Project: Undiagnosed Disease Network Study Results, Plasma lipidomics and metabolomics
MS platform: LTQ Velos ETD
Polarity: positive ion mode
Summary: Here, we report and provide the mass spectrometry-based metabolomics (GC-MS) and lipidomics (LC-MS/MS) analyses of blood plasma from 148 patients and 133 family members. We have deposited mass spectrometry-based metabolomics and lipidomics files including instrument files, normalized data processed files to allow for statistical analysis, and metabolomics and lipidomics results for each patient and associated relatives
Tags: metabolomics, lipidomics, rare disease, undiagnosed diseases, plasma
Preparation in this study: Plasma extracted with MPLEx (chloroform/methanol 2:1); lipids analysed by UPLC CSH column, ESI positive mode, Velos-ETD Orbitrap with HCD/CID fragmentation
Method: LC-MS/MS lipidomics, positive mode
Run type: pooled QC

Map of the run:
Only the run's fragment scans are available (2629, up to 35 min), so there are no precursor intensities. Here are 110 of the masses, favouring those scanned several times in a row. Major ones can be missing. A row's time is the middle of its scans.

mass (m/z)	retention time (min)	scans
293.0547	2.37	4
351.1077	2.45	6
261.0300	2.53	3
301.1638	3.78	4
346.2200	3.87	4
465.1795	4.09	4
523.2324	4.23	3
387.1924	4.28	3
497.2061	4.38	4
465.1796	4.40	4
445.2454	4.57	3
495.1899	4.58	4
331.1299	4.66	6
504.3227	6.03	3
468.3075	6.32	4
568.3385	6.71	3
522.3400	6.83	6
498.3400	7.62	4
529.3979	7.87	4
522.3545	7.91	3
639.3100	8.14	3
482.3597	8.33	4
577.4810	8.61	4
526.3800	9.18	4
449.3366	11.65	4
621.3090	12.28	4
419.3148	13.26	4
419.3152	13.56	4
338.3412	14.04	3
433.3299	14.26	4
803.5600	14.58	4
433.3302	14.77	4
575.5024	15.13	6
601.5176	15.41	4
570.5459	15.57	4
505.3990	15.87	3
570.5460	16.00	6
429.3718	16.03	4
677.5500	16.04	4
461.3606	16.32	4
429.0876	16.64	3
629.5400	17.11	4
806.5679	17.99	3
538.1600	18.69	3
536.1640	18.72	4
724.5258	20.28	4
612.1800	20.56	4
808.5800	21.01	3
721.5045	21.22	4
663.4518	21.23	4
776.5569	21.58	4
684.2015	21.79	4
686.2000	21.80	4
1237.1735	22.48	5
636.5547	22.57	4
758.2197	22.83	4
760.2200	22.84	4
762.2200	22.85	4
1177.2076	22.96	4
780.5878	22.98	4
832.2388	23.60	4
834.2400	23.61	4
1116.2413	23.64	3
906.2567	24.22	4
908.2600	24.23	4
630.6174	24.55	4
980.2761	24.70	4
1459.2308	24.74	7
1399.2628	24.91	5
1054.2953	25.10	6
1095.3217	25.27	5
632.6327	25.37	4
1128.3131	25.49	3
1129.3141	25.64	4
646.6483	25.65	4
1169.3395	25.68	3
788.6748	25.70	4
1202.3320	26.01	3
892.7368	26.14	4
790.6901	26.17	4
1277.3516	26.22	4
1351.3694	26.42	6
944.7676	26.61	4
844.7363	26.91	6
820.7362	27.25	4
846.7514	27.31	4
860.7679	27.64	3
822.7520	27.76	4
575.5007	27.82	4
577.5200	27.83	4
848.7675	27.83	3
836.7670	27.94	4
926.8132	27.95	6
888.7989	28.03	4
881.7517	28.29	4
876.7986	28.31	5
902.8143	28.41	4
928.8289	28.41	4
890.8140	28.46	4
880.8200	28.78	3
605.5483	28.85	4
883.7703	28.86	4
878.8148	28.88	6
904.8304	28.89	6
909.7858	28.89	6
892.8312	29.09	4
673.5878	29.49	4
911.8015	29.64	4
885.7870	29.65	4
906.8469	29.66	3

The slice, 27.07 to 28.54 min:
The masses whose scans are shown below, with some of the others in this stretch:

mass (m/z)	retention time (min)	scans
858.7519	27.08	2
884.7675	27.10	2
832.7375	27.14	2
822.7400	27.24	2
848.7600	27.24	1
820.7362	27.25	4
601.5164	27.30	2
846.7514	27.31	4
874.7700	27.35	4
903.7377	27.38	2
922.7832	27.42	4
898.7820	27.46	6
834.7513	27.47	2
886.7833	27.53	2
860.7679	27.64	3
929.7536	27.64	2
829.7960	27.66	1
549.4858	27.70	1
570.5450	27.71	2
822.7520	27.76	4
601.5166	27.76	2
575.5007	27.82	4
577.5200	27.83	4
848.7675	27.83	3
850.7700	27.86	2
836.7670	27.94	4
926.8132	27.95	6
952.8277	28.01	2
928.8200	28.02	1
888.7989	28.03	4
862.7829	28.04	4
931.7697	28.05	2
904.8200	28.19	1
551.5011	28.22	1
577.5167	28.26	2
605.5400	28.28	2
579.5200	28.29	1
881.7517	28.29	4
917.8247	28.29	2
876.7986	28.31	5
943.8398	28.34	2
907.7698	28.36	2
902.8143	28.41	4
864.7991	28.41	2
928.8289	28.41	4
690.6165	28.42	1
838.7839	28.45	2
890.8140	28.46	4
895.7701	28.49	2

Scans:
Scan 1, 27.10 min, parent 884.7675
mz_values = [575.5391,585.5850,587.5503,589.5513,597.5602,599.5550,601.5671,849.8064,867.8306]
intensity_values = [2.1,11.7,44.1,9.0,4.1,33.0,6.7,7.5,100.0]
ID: Tentative composition C56H102NO6+. A better scan would help confirm this. Much of the strong signal is not assigned to this ion.

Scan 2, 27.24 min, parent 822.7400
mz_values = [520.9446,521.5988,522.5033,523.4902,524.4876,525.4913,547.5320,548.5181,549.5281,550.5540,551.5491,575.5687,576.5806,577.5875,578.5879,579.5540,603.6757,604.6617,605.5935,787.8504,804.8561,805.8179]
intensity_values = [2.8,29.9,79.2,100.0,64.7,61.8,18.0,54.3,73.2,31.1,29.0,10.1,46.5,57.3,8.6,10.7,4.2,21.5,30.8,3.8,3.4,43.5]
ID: Tentative composition C51H98NO6+. The selected precursor is its M+2 isotope peak.

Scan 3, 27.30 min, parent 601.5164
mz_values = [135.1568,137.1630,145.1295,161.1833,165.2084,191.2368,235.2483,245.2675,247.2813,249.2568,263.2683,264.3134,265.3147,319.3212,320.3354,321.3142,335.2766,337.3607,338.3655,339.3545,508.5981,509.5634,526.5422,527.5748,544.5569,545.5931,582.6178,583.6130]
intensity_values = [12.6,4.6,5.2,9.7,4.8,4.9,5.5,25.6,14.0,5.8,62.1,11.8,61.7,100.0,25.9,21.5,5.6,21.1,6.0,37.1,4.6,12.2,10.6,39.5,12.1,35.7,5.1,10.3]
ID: Tentative composition C39H69O4+. A better scan would help confirm this.

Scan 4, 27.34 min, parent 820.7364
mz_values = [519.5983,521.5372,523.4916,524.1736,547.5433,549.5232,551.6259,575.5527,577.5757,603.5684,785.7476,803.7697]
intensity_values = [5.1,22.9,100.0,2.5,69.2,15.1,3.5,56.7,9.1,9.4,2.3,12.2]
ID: Tentative composition C51H98NO6+. A better scan would help confirm this.

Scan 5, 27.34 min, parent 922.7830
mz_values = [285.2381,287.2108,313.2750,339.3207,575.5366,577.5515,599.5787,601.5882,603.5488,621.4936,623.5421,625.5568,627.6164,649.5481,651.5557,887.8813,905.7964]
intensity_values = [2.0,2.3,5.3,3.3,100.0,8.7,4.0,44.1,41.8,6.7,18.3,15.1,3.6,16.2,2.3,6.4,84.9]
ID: Tentative composition C59H104NO6+.
Peak formulas, by exact mass: 575.5366 C38H71O3+ | 577.5515 C38H73O3+ | 601.5882 C41H77O2+ | 603.5488 C43H71O+ | 623.5421 C42H71O3+ | 625.5568 C42H73O3+

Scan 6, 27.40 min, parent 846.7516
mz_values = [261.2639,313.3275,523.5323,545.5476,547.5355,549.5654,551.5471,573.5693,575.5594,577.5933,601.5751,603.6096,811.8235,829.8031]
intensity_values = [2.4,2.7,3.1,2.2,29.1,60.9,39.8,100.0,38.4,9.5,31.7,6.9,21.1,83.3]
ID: Tentative composition C53H100NO6+.

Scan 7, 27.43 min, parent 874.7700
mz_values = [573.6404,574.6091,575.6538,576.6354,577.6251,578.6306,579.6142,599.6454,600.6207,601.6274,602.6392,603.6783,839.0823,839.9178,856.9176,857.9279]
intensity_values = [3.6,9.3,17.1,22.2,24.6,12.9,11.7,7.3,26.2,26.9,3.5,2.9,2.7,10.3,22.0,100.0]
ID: Tentative composition C55H102NO6+. The selected precursor is its M+2 isotope peak.

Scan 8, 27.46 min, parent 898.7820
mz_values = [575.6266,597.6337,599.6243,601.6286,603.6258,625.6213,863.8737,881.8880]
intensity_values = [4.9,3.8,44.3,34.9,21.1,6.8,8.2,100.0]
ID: Tentative composition C57H104NO6+. A better scan would help confirm this.

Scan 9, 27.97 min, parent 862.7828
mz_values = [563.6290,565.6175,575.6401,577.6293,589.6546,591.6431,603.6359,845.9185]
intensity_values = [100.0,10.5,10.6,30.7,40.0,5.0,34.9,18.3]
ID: Tentative composition C54H104NO6+. A better scan would help confirm this.

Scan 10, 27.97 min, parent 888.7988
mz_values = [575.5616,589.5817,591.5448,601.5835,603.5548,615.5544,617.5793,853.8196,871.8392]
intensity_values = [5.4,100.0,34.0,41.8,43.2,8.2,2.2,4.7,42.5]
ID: Tentative composition C56H106NO6+.

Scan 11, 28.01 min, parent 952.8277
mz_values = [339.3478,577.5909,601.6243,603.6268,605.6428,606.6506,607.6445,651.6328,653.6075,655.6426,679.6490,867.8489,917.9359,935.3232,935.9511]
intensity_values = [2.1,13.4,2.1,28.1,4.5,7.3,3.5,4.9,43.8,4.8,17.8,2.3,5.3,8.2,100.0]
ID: Tentative composition C61H110NO6+. A better scan would help confirm this.

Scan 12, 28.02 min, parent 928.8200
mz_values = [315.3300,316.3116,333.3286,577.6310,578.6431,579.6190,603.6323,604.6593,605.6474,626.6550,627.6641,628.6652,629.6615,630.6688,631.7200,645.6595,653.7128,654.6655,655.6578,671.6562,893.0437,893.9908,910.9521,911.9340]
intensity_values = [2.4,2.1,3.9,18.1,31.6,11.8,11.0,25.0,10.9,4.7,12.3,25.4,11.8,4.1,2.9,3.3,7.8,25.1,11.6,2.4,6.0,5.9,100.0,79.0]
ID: Tentative composition C59H108NO6+. The selected precursor is its M+2 isotope peak.

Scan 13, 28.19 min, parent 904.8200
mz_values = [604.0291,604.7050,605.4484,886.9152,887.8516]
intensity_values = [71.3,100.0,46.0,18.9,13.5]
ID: Tentative composition C57H108NO6+. The selected precursor is its M+2 isotope peak.

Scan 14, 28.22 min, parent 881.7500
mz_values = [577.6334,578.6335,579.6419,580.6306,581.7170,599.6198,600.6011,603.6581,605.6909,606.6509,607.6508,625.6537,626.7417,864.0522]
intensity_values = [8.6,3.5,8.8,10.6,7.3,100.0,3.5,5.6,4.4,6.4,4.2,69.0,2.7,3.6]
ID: Composition C55H102NaO6+; not identified further. A better scan would help confirm this.

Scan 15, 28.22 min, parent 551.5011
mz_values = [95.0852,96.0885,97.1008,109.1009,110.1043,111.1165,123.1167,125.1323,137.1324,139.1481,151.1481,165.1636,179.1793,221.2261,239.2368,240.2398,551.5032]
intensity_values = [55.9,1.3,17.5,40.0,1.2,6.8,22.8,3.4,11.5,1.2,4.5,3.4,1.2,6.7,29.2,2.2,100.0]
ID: Composition C35H67O4+; not identified further. (p = 1.00). Class: Glycerolipids.
Peak formulas, by exact mass: 95.0852 C7H11+ | 97.1008 C7H13+ | 109.1009 C8H13+ | 111.1165 C8H15+ | 123.1167 C9H15+ | 125.1323 C9H17+ | 137.1324 C10H17+ | 151.1481 C11H19+ | 165.1636 C12H21+ | 221.2261 C16H29+ | 239.2368 C16H31O+ | 551.5032 precursor

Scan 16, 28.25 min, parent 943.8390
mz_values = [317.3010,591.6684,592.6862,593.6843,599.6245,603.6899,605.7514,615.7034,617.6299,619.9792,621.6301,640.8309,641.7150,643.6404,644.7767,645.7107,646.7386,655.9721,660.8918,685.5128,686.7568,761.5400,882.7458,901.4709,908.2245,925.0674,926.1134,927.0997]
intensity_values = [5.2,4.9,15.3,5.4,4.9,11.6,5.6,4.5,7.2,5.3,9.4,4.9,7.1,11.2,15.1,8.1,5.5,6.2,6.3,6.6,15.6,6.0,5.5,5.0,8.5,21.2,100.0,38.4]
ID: Tentative composition C59H111N2O6+. This ion alone may not settle the call.

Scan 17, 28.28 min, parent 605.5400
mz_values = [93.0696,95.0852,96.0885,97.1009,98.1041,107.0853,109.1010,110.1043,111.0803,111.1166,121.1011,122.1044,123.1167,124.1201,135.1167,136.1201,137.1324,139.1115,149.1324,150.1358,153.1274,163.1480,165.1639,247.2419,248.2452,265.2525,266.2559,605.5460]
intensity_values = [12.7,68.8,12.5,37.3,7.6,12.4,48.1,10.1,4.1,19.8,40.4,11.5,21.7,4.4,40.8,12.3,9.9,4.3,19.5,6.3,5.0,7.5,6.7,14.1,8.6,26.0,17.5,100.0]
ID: Small ions: 165.1639 C12H21+, 163.1480 C12H19+, 153.1274 C10H17O+, 149.1324 C11H17+, 139.1115 C9H15O+, 137.1324 C10H17+, 135.1167 C10H15+, 123.1167 C9H15+, 121.1011 C9H13+, 111.1166 C8H15+, 111.0803 C7H11O+, 109.1010 C8H13+, 107.0853 C8H11+, 97.1009 C7H13+, 95.0852 C7H11+, 93.0696 C7H9+. Formula candidates: C41H69N2O+ 0.09.

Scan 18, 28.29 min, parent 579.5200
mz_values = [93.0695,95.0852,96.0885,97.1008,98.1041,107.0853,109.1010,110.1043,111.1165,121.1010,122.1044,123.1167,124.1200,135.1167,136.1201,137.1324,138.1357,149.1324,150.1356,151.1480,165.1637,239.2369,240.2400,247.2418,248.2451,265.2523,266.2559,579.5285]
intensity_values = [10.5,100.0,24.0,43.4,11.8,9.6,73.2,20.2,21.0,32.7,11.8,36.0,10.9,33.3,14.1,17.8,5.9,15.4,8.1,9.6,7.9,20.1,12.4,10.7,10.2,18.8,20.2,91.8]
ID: Small ions: 165.1637 C12H21+, 151.1480 C11H19+, 149.1324 C11H17+, 137.1324 C10H17+, 135.1167 C10H15+, 123.1167 C9H15+, 121.1010 C9H13+, 111.1165 C8H15+, 109.1010 C8H13+, 107.0853 C8H11+, 97.1008 C7H13+, 95.0852 C7H11+, 93.0695 C7H9+.

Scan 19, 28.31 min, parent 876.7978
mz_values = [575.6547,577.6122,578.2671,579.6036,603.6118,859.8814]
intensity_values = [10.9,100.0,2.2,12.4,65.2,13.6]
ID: Tentative composition C55H106NO6+. A better scan would help confirm this. (p = 0.80).
Peak formulas, by exact mass: 579.6036 C39H79O2+

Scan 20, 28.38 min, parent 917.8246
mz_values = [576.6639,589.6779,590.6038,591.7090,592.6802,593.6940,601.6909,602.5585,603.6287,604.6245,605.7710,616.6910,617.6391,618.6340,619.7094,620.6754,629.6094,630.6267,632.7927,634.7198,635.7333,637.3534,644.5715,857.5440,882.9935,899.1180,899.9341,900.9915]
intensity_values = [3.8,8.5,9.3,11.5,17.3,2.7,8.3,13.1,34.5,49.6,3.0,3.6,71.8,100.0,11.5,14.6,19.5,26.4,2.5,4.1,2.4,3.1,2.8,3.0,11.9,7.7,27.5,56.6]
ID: Tentative composition C57H109N2O6+. This ion alone may not settle the call.

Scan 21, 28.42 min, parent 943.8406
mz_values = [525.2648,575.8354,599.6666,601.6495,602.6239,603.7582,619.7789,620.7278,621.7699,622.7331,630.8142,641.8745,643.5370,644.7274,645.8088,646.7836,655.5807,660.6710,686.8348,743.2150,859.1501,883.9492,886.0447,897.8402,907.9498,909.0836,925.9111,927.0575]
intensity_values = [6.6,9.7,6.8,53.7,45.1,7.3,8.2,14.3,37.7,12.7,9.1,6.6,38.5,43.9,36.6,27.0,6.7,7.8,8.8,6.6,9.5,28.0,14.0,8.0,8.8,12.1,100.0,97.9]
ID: Tentative composition C59H111N2O6+. This ion alone may not settle the call.

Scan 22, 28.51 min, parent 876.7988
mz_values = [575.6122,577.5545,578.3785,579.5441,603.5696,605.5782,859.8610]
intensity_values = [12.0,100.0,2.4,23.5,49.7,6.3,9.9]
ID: Tentative composition C55H106NO6+.
Peak formulas, by exact mass: 575.6122 C40H79O+ | 577.5545 C38H73O3+ | 603.5696 C40H75O3+

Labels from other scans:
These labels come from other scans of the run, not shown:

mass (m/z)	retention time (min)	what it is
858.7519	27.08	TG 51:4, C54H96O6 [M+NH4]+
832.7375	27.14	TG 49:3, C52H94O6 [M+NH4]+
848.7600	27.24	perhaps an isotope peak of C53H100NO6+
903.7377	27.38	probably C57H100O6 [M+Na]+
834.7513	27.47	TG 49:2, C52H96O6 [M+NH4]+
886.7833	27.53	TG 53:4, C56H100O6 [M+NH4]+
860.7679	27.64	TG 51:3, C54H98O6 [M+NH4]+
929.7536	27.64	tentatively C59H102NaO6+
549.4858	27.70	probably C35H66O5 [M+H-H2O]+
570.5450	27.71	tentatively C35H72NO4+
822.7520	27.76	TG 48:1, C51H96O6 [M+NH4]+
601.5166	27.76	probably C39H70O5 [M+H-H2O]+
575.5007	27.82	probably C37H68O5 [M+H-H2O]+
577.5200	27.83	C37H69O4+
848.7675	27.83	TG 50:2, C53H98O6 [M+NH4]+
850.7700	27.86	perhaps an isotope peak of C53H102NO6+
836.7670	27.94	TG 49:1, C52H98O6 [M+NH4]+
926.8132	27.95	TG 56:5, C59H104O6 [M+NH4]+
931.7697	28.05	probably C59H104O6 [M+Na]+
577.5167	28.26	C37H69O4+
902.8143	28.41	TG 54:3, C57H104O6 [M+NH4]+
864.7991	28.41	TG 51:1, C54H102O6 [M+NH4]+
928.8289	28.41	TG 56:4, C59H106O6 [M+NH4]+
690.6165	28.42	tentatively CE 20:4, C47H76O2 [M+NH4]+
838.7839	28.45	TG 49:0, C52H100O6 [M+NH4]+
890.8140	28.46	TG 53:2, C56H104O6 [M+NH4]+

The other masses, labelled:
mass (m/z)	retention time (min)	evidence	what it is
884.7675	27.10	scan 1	tentatively C56H102NO6+ (the spectrum may be mixed)
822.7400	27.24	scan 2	perhaps an isotope peak of C51H98NO6+
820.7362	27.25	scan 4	tentatively C51H98NO6+
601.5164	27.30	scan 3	tentatively C39H69O4+
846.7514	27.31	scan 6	tentatively C53H100NO6+
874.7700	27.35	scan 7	perhaps an isotope peak of C55H102NO6+
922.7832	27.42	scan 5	tentatively C59H104NO6+
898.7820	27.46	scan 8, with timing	probably [M+NH4]+ of the molecule that gives 903.7377 (C57H100O6)
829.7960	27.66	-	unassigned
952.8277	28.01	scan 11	tentatively C61H110NO6+
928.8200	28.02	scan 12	perhaps an isotope peak of C59H108NO6+
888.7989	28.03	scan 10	tentatively C56H106NO6+
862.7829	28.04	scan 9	tentatively C54H104NO6+
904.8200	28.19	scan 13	perhaps an isotope peak of C57H108NO6+
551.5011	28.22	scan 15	C35H67O4+
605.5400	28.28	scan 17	unassigned
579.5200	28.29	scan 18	unassigned
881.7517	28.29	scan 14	probably C55H102NaO6+
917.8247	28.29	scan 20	tentatively C57H109N2O6+
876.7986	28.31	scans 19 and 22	tentatively C55H106NO6+
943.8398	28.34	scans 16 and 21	tentatively C59H111N2O6+
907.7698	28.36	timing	probably [M+Na]+ of the molecule that gives 902.8143 (TG 54:3)
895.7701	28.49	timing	probably [M+Na]+ of the molecule that gives 890.8140 (TG 53:2)

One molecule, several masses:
- At 27.38 min, 2 masses probably come from one molecule, C57H100O6: 903.7377 [M+Na]+ and 898.7820 [M+NH4]+.
- At 28.41 min, 2 masses probably come from one molecule, TG 54:3 (C57H104O6): 902.8143 [M+NH4]+ and 907.7698 [M+Na]+.
- At 28.46 min, 2 masses probably come from one molecule, TG 53:2 (C56H104O6): 890.8140 [M+NH4]+ and 895.7701 [M+Na]+.